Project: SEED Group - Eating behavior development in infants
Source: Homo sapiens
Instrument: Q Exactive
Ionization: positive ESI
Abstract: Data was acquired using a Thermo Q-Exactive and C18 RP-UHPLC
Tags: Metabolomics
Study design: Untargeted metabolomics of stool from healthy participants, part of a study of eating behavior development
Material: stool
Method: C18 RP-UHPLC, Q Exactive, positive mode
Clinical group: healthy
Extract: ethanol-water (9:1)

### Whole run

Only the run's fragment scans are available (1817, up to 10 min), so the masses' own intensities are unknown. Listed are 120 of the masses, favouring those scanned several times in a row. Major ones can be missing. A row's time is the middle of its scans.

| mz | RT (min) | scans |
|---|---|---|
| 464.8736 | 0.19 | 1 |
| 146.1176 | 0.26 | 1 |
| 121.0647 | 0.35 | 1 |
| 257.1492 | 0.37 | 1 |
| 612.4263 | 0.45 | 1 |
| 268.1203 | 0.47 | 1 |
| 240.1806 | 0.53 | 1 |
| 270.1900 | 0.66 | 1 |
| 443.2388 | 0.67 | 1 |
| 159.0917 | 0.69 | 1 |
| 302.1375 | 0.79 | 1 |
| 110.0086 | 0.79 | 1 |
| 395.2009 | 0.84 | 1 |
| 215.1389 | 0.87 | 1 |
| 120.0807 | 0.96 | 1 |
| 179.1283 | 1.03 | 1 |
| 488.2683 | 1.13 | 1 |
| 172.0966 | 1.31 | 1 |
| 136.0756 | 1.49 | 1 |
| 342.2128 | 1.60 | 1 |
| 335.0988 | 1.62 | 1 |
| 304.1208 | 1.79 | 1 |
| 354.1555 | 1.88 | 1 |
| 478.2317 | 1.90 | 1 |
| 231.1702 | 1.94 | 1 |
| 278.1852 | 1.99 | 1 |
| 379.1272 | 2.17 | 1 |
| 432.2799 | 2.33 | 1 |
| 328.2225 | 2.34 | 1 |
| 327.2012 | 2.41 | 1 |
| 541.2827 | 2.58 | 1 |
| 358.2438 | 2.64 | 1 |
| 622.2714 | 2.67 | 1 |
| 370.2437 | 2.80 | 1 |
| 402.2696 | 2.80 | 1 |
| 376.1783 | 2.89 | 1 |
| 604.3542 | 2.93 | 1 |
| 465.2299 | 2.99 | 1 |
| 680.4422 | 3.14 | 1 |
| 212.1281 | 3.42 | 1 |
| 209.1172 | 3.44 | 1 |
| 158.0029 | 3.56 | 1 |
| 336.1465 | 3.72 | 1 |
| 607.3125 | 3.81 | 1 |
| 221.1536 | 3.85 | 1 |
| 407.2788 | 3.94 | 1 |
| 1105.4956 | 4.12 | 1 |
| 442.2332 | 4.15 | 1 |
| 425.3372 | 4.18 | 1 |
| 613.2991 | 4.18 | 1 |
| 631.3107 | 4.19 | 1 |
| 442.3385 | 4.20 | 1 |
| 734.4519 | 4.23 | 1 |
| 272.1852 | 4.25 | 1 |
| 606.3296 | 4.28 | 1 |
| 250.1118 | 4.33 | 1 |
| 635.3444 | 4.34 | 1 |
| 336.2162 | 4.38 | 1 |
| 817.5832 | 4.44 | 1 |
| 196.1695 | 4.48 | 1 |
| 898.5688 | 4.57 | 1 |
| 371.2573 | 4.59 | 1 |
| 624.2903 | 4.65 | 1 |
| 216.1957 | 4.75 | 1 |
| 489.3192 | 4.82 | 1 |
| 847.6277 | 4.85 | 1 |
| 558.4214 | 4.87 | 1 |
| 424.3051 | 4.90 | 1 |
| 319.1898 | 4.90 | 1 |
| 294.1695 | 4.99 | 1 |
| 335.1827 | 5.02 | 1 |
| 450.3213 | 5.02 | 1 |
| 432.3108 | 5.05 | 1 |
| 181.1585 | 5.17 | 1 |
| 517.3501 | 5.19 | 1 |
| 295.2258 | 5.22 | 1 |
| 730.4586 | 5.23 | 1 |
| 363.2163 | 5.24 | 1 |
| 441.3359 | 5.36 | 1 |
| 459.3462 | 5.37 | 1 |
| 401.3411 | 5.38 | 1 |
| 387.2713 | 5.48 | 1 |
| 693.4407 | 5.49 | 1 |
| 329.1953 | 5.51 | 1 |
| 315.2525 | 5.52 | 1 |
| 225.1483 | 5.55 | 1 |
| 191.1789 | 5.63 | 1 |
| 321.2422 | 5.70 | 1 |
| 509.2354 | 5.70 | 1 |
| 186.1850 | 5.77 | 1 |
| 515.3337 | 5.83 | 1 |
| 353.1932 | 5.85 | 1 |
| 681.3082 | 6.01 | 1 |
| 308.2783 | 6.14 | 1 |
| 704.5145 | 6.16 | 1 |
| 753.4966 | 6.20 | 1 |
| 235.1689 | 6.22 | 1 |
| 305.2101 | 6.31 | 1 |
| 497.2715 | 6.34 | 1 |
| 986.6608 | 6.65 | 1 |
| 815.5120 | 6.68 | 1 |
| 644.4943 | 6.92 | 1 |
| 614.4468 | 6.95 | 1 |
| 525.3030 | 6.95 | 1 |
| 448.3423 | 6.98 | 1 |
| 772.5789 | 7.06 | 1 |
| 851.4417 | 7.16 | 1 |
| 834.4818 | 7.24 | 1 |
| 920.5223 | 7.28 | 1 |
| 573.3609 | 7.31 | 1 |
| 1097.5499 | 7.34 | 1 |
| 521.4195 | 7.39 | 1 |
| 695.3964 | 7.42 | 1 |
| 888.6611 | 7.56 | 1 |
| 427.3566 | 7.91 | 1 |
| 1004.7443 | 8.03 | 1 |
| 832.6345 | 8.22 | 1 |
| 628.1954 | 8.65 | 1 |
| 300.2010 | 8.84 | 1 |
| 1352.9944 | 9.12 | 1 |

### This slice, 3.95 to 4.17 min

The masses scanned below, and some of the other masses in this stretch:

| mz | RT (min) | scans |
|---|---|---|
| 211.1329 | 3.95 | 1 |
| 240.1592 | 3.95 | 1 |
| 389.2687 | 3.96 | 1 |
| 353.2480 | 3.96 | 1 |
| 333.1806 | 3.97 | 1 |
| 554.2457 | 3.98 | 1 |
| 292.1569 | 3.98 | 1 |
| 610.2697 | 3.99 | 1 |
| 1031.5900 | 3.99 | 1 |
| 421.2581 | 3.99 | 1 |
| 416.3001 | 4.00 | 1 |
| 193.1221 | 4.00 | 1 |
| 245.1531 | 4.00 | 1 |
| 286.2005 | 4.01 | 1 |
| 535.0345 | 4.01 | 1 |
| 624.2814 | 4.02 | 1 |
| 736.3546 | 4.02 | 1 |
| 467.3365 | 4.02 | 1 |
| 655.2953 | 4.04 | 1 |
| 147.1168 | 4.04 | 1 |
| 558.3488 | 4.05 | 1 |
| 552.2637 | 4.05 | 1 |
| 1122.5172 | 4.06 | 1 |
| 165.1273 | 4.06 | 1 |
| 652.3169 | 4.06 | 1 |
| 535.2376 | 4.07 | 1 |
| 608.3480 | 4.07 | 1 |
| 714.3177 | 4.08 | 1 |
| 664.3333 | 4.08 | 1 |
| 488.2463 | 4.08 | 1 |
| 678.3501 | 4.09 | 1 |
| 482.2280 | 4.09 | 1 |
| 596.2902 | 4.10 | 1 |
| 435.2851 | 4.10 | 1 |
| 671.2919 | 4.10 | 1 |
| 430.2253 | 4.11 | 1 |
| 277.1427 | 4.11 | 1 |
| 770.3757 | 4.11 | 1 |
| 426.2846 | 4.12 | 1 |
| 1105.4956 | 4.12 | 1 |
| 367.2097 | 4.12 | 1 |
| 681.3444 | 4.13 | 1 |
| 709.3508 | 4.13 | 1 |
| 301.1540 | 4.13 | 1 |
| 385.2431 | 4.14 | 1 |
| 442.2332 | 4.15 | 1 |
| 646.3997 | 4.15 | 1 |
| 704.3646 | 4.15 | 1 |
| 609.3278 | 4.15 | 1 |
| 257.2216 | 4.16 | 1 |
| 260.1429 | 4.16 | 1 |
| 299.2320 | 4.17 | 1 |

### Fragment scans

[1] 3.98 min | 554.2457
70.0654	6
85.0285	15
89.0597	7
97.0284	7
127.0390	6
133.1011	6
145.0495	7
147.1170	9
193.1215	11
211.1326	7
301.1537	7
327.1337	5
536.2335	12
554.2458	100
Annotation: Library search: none. No formula scored well. Small ions: 147.1170 C11H15+, 133.1011 C10H13+, 127.0390 C6H7O3+, 97.0284 C5H5O2+, 89.0597 C4H9O2+, 85.0285 C4H5O2+, 70.0654 C4H8N+. Often a marker: 89.0597 (polyethylene glycol unit), 70.0654 (proline immonium); isomers are possible.

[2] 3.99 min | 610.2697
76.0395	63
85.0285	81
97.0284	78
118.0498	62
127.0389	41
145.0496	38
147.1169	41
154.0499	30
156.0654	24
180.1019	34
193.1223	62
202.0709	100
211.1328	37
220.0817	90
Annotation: Ion C26H44NO15+, likely [M+H]+ of C26H43NO15; structure open. Estimated probability 0.86.
Assigned peaks: 220.0817 C8H14NO6+; 211.1328 C12H19O3+; 202.0709 C8H12NO5+; 193.1223 C12H17O2+; 180.1019 C10H14NO2+; 156.0654 C7H10NO3+; 154.0499 C7H8NO3+; 147.1169 C11H15+; 145.0496 C6H9O4+; 127.0389 C6H7O3+; 118.0498 C4H8NO3+; 97.0284 C5H5O2+; 85.0285 C4H5O2+; 76.0395 C2H6NO2+

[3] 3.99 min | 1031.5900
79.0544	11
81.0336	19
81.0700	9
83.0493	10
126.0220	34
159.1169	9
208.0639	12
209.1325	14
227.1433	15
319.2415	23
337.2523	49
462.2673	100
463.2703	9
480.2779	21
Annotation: The ion is C52H91N2O14S2+. Estimated probability 1.00. Class: Steroids and steroid derivatives.
Assigned peaks: 462.2673 C26H40NO4S+; 227.1433 C16H19O+; 208.0639 C7H14NO4S+; 159.1169 C12H15+; 126.0220 C2H8NO3S+; 83.0493 C5H7O+; 81.0700 C6H9+; 81.0336 C5H5O+; 79.0544 C6H7+

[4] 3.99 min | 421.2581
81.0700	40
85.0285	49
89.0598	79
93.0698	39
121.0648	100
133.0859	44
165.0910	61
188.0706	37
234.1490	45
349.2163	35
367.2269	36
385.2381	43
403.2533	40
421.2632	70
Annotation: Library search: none. No formula scored well. Precursor loses 2 H2O to 385.2381, 3 H2O to 367.2269. Small ions: 133.0859 C6H13O3+, 121.0648 C8H9O+, 93.0698 C7H9+, 89.0598 C4H9O2+, 85.0285 C4H5O2+, 81.0700 C6H9+. Often a marker: 133.0859 (polyethylene glycol unit), 89.0598 (polyethylene glycol unit); isomers are possible.

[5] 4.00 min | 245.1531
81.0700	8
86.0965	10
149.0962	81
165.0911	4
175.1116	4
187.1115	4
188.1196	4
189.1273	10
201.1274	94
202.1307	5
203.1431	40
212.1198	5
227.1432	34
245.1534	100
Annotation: Precursor ion composition C16H21O2+; no structure assigned.
Assigned peaks: 245.1534 precursor; 227.1432 C16H19O+ (H2O lost); 203.1431 C14H19O+ (C2H2O lost); 201.1274 C14H17O+ (C2H4O lost); 189.1273 C13H17O+ (C3H4O lost); 175.1116 C12H15O+ (C4H6O lost); 165.0911 C10H13O2+ (C6H8 lost); 149.0962 C10H13O+ (C6H8O lost); 81.0700 C6H9+

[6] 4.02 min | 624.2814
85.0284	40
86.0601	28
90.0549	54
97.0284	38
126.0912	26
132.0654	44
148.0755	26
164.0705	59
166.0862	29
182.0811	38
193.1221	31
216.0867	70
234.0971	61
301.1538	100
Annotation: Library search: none. No formula scored well. Small ions: 132.0654 C5H10NO3+, 126.0912 C7H12NO+, 97.0284 C5H5O2+, 90.0549 C3H8NO2+, 86.0601 C4H8NO+, 85.0284 C4H5O2+.

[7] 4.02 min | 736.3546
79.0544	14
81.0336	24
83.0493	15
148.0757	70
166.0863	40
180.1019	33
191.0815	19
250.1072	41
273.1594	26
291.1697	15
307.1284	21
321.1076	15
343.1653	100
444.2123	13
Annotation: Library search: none. No formula scored well. Small ions: 83.0493 C5H7O+, 81.0336 C5H5O+, 79.0544 C6H7+.

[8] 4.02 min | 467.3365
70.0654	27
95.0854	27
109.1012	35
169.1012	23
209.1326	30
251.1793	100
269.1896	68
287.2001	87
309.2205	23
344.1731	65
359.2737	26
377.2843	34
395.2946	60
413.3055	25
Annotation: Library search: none. No formula scored well. Precursor loses 3 H2O to 413.3055. Small ions: 169.1012 C13H13+, 109.1012 C8H13+, 95.0854 C7H11+, 70.0654 C4H8N+. Often a marker: 70.0654 (proline immonium); isomers are possible.

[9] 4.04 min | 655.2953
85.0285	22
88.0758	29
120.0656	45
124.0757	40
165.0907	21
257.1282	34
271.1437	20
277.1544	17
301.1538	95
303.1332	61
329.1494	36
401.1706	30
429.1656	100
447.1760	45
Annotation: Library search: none. No formula scored well. Small ions: 124.0757 C7H10NO+, 120.0656 C4H10NO3+, 88.0758 C4H10NO+, 85.0285 C4H5O2+.

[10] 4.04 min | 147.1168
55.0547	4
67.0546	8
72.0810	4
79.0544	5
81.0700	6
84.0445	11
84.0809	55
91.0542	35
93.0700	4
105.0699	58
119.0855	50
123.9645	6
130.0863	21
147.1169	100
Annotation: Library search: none. No formula scored well. Precursor loses C2H4 to 119.0855, C3H6 to 105.0699, C4H8 to 91.0542. Small ions: 119.0855 C9H11+, 105.0699 C8H9+, 93.0700 C7H9+, 91.0542 C7H7+, 81.0700 C6H9+, 79.0544 C6H7+, 67.0546 C5H7+, 55.0547 C4H7+. Often a marker: 91.0542 (benzyl or tropylium); isomers are possible.

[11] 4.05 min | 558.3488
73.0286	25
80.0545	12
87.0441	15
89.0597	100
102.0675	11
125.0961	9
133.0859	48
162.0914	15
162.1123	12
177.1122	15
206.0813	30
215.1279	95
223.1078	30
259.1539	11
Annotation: The ion is C25H52NO12+. This scan alone may not settle the call. Estimated probability 0.95.
Assigned peaks: 259.1539 C13H23O5+; 215.1279 C11H19O4+; 206.0813 C11H12NO3+; 177.1122 C8H17O4+; 162.1123 C7H16NO3+; 162.0914 C10H12NO+; 133.0859 C6H13O3+; 125.0961 C8H13O+; 89.0597 C4H9O2+; 87.0441 C4H7O2+; 73.0286 C3H5O2+

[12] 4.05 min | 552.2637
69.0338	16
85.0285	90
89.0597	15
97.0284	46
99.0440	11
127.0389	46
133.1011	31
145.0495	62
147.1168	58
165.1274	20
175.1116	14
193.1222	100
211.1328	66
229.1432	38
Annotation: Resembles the [M+NH4]+ spectrum of jasminoside R (CC1=C(C(=O)OC2OC(COC3OC(CO)C(O)C(O)C3O)C(O)C(O)C2O)C(C)(C)CC=C1, m/z 508.2389); the precursor differs by +C2H4O. Likely C24H38O13, observed as [M+NH4]+. Treat the relationship as a lead only.
Assigned peaks: 211.1328 C12H19O3+; 193.1222 C12H17O2+; 165.1274 C11H17O+; 145.0495 C6H9O4+; 127.0389 C6H7O3+; 99.0440 C5H7O2+; 97.0284 C5H5O2+; 85.0285 C4H5O2+; 69.0338 C4H5O+

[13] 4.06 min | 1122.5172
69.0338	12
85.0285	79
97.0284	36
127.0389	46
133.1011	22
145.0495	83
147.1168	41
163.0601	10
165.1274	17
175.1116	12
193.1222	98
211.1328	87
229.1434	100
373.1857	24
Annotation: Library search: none. No formula scored well. Small ions: 165.1274 C11H17O+, 147.1168 C11H15+, 133.1011 C10H13+, 127.0389 C6H7O3+, 97.0284 C5H5O2+, 85.0285 C4H5O2+, 69.0338 C4H5O+.

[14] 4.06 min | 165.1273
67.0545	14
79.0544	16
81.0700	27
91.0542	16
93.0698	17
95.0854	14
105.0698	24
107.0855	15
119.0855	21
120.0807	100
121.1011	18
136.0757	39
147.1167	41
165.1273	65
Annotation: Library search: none. No formula scored well. Precursor loses H2O to 147.1167, C2H6O to 119.0855. Small ions: 147.1167 C11H15+, 120.0807 C8H10N+, 119.0855 C9H11+, 107.0855 C8H11+, 105.0698 C8H9+, 95.0854 C7H11+, 93.0698 C7H9+, 91.0542 C7H7+, 81.0700 C6H9+, 79.0544 C6H7+, 67.0545 C5H7+. Often a marker: 120.0807 (phenylalanine immonium), 91.0542 (benzyl or tropylium); isomers are possible.

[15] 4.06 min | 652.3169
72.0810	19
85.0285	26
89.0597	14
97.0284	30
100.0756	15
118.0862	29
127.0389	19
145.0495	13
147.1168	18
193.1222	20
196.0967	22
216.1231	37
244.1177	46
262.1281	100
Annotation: The ion is C29H50NO15+. Estimated probability 0.99.
Assigned peaks: 262.1281 C11H20NO6+; 244.1177 C11H18NO5+; 216.1231 C10H18NO4+; 196.0967 C10H14NO3+; 193.1222 C12H17O2+; 147.1168 C11H15+; 145.0495 C6H9O4+; 127.0389 C6H7O3+; 118.0862 C5H12NO2+; 100.0756 C5H10NO+; 97.0284 C5H5O2+; 89.0597 C4H9O2+; 85.0285 C4H5O2+; 72.0810 C4H10N+

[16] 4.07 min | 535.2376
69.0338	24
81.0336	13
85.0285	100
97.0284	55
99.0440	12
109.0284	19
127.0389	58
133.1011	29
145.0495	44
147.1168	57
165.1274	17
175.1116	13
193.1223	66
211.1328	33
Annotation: Elutes with scan 12, and the two masses fit one molecule, C24H38O13, as [M+NH4]+ there and [M+H]+ here. The ion is then C24H39O13+.
Assigned peaks: 211.1328 C12H19O3+; 193.1223 C12H17O2+; 175.1116 C12H15O+; 165.1274 C11H17O+; 147.1168 C11H15+; 145.0495 C6H9O4+; 133.1011 C10H13+; 127.0389 C6H7O3+; 109.0284 C6H5O2+; 99.0440 C5H7O2+; 97.0284 C5H5O2+; 85.0285 C4H5O2+; 81.0336 C5H5O+; 69.0338 C4H5O+

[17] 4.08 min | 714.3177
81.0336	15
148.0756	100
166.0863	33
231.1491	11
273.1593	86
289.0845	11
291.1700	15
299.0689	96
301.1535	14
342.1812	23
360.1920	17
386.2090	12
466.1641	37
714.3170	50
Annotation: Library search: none. No formula scored well. Small ions: 81.0336 C5H5O+.

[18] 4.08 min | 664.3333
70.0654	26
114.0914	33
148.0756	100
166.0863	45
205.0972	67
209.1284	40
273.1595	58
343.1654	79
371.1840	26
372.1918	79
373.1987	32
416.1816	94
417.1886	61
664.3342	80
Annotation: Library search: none. No formula scored well. Small ions: 114.0914 C6H12NO+, 70.0654 C4H8N+. Often a marker: 70.0654 (proline immonium); isomers are possible.

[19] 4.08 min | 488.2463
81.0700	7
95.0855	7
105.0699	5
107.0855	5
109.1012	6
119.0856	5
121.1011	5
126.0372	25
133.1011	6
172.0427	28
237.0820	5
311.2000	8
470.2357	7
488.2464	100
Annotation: Best ion formula, uncertain: C27H38NO5S+. Estimated probability 0.53.
Assigned peaks: 488.2464 precursor; 470.2357 C27H36NO4S+ (H2O lost); 311.2000 C21H27O2+; 237.0820 C12H15NO2S+•; 172.0427 C7H10NO2S+; 133.1011 C10H13+; 126.0372 C6H8NS+; 119.0856 C9H11+; 109.1012 C8H13+; 107.0855 C8H11+; 105.0699 C8H9+; 95.0855 C7H11+; 81.0700 C6H9+

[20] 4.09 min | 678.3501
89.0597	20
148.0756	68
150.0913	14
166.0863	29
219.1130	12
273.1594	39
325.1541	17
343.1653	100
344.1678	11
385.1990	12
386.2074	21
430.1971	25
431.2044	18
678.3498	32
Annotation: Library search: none. No formula scored well. Small ions: 150.0913 C9H12NO+, 89.0597 C4H9O2+. Often a marker: 89.0597 (polyethylene glycol unit); isomers are possible.

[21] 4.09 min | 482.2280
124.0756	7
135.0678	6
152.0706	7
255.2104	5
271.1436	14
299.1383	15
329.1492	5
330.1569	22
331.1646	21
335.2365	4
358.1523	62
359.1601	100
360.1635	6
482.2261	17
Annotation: Ion C26H32N3O6+, likely [M+H]+ of C26H31N3O6; structure open. Estimated probability 0.77. Class: Tetrapyrroles and derivatives.
Assigned peaks: 482.2261 precursor; 359.1601 C19H23N2O5+; 358.1523 C19H22N2O5+•; 335.2365 C24H31O+; 331.1646 C18H23N2O4+; 330.1569 C18H22N2O4+•; 329.1492 C18H21N2O4+; 299.1383 C17H19N2O3+; 271.1436 C16H19N2O2+; 255.2104 C19H27+; 152.0706 C8H10NO2+; 124.0756 C7H10NO+

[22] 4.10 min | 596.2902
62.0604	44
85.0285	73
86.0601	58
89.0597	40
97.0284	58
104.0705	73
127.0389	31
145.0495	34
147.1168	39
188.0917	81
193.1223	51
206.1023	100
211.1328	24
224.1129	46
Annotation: Best ion formula, uncertain: C26H46NO14+. Estimated probability 0.69.
Assigned peaks: 224.1129 C8H18NO6+; 211.1328 C12H19O3+; 206.1023 C8H16NO5+; 193.1223 C12H17O2+; 188.0917 C8H14NO4+; 147.1168 C11H15+; 145.0495 C6H9O4+; 127.0389 C6H7O3+; 104.0705 C4H10NO2+; 97.0284 C5H5O2+; 89.0597 C4H9O2+; 86.0601 C4H8NO+; 85.0285 C4H5O2+; 62.0604 C2H8NO+

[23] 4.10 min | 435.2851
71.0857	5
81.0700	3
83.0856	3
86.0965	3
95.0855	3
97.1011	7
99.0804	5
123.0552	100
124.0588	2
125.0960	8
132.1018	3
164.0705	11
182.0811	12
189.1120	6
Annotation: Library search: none. Candidate ion formulas, none certain: C24H39N2O5+, score 0.78. Under C24H39N2O5+: fragments: 189.1120 C9H17O4+, 182.0811 C9H12NO3+, 164.0705 C9H10NO2+, 125.0960 C8H13O+, 123.0552 C6H7N2O+, 99.0804 C6H11O+, 97.1011 C7H13+, 71.0857 C5H11+.

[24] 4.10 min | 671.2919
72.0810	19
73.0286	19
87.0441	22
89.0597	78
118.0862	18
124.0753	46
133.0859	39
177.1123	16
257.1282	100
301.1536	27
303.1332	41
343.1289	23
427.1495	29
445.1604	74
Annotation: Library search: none. No formula scored well. Small ions: 133.0859 C6H13O3+, 118.0862 C5H12NO2+, 89.0597 C4H9O2+, 87.0441 C4H7O2+, 73.0286 C3H5O2+, 72.0810 C4H10N+. Often a marker: 133.0859 (polyethylene glycol unit), 89.0597 (polyethylene glycol unit); isomers are possible.

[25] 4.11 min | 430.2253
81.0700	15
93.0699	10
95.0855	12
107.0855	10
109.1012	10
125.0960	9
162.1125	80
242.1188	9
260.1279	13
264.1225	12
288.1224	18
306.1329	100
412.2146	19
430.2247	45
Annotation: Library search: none. No formula scored well. Precursor loses H2O to 412.2146. Small ions: 162.1125 C7H16NO3+, 125.0960 C8H13O+, 109.1012 C8H13+, 107.0855 C8H11+, 95.0855 C7H11+, 93.0699 C7H9+, 81.0700 C6H9+.

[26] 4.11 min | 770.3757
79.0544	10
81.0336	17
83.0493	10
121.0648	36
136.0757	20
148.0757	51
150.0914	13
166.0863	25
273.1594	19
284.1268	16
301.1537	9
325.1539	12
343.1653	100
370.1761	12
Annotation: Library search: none. No formula scored well. Small ions: 150.0914 C9H12NO+, 136.0757 C8H10NO+, 121.0648 C8H9O+, 83.0493 C5H7O+, 81.0336 C5H5O+, 79.0544 C6H7+. Often a marker: 136.0757 (tyrosine immonium); isomers are possible.

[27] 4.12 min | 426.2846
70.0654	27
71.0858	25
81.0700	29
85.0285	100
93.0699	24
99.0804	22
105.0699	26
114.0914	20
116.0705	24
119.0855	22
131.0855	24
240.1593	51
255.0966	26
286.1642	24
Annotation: Lipid: CAR 16:3;O2 (C23H39NO6, [M+H]+).
Assigned peaks: 286.1642 C14H24NO5+; 240.1593 C13H22NO3+; 131.0855 C10H11+; 119.0855 C9H11+; 116.0705 C5H10NO2+; 114.0914 C6H12NO+; 105.0699 C8H9+; 99.0804 C6H11O+; 93.0699 C7H9+; 85.0285 C4H5O2+; 81.0700 C6H9+; 71.0858 C5H11+; 70.0654 C4H8N+

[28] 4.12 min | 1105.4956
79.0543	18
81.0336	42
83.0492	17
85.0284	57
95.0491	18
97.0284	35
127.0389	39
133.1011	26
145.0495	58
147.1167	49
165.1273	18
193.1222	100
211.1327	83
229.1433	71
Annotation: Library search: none. No formula scored well. Small ions: 165.1273 C11H17O+, 147.1167 C11H15+, 133.1011 C10H13+, 127.0389 C6H7O3+, 97.0284 C5H5O2+, 95.0491 C6H7O+, 85.0284 C4H5O2+, 83.0492 C5H7O+, 81.0336 C5H5O+, 79.0543 C6H7+.

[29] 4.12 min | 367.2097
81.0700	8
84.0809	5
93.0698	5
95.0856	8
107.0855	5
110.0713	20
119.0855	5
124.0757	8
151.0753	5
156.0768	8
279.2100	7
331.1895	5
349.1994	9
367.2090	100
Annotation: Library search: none. Candidate ion formulas, none certain: C19H28N4NaO2+, score 0.09. Precursor loses H2O to 349.1994, 2 H2O to 331.1895. Small ions: 156.0768 C6H10N3O2+, 124.0757 C7H10NO+, 119.0855 C9H11+, 110.0713 C5H8N3+, 107.0855 C8H11+, 95.0856 C7H11+, 93.0698 C7H9+, 84.0809 C5H10N+, 81.0700 C6H9+. Often a marker: 110.0713 (histidine immonium), 84.0809 (lysine or pipecolate immonium); isomers are possible.

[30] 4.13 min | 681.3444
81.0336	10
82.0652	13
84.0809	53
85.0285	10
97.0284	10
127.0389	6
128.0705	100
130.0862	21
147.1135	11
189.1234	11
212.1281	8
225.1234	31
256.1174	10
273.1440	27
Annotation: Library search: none. Candidate ion formulas, none certain: C30H53N2O15+, score 0.15. Small ions: 130.0862 C6H12NO2+, 128.0705 C6H10NO2+, 127.0389 C6H7O3+, 97.0284 C5H5O2+, 85.0285 C4H5O2+, 84.0809 C5H10N+, 82.0652 C5H8N+, 81.0336 C5H5O+. Often a marker: 84.0809 (lysine or pipecolate immonium); isomers are possible.

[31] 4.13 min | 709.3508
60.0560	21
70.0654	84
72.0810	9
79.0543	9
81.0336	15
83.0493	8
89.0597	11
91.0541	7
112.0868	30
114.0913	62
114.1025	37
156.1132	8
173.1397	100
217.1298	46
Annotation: Best ion formula, uncertain: C34H58N2NaO8S2+. This ion alone may not settle the call. Estimated probability 0.57.
Assigned peaks: 114.0913 C6H12NO+; 91.0541 C7H7+; 83.0493 C5H7O+; 81.0336 C5H5O+; 79.0543 C6H7+; 72.0810 C4H10N+; 70.0654 C4H8N+

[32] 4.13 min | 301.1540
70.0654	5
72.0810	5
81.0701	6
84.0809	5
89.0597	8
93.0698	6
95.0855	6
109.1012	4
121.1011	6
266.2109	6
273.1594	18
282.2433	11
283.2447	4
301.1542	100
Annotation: Best ion formula, uncertain: C17H21N2O3+. This scan alone may not settle the call. Estimated probability 0.83.
Assigned peaks: 301.1542 precursor; 273.1594 C16H21N2O2+ (CO lost); 109.1012 C8H13+; 95.0855 C7H11+; 93.0698 C7H9+; 84.0809 C5H10N+; 81.0701 C6H9+; 72.0810 C4H10N+; 70.0654 C4H8N+

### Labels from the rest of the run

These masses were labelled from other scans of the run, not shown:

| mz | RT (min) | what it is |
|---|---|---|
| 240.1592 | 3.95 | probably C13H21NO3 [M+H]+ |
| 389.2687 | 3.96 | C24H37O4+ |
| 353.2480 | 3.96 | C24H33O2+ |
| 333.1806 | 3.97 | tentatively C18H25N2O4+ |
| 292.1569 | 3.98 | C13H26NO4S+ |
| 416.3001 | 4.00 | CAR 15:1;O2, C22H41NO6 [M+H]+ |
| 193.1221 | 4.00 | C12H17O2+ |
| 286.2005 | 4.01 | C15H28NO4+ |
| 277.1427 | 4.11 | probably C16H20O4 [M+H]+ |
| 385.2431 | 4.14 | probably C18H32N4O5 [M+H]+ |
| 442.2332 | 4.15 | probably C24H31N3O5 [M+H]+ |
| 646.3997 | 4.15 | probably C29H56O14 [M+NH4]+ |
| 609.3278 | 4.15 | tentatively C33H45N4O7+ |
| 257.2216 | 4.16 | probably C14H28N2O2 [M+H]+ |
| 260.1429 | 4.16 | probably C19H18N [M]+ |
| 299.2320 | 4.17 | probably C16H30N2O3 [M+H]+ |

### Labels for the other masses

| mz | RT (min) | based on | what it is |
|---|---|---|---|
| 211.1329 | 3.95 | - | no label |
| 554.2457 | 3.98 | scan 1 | no label |
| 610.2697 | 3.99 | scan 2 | probably C26H43NO15 [M+H]+ |
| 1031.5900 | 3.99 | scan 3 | C52H91N2O14S2+ |
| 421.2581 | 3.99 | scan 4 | no label |
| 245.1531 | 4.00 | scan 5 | C16H21O2+ |
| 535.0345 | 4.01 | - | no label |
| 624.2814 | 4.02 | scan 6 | no label |
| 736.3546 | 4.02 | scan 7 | no label |
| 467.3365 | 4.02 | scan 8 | no label |
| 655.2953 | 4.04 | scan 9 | no label |
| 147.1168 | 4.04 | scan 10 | no label |
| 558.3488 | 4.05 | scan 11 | probably C25H52NO12+ |
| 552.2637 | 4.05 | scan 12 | probably C24H38O13 [M+NH4]+ |
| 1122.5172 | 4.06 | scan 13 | no label |
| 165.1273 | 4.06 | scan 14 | no label |
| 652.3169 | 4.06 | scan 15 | C29H50NO15+ |
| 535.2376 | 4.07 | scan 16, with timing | probably [M+H]+ of the molecule that gives 552.2637 (C24H38O13) |
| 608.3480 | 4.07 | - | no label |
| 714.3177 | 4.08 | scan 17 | no label |
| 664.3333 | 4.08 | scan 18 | no label |
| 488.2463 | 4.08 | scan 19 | tentatively C27H38NO5S+ |
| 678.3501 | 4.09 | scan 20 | no label |
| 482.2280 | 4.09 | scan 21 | probably C26H31N3O6 [M+H]+ |
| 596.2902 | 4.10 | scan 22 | tentatively C26H46NO14+ |
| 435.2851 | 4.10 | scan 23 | no label |
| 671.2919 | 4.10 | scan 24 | no label |
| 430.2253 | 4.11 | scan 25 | no label |
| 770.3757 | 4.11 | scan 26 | no label |
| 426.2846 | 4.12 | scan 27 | CAR 16:3;O2, C23H39NO6 [M+H]+ |
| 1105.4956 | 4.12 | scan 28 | no label |
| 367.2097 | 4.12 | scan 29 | no label |
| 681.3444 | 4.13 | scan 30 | no label |
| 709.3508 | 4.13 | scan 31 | tentatively C34H58N2NaO8S2+ |
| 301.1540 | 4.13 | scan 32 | tentatively C17H21N2O3+ |
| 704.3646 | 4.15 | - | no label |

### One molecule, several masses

- At 4.05 min, 2 masses probably come from one molecule, C24H38O13: 552.2637 [M+NH4]+ and 535.2376 [M+H]+.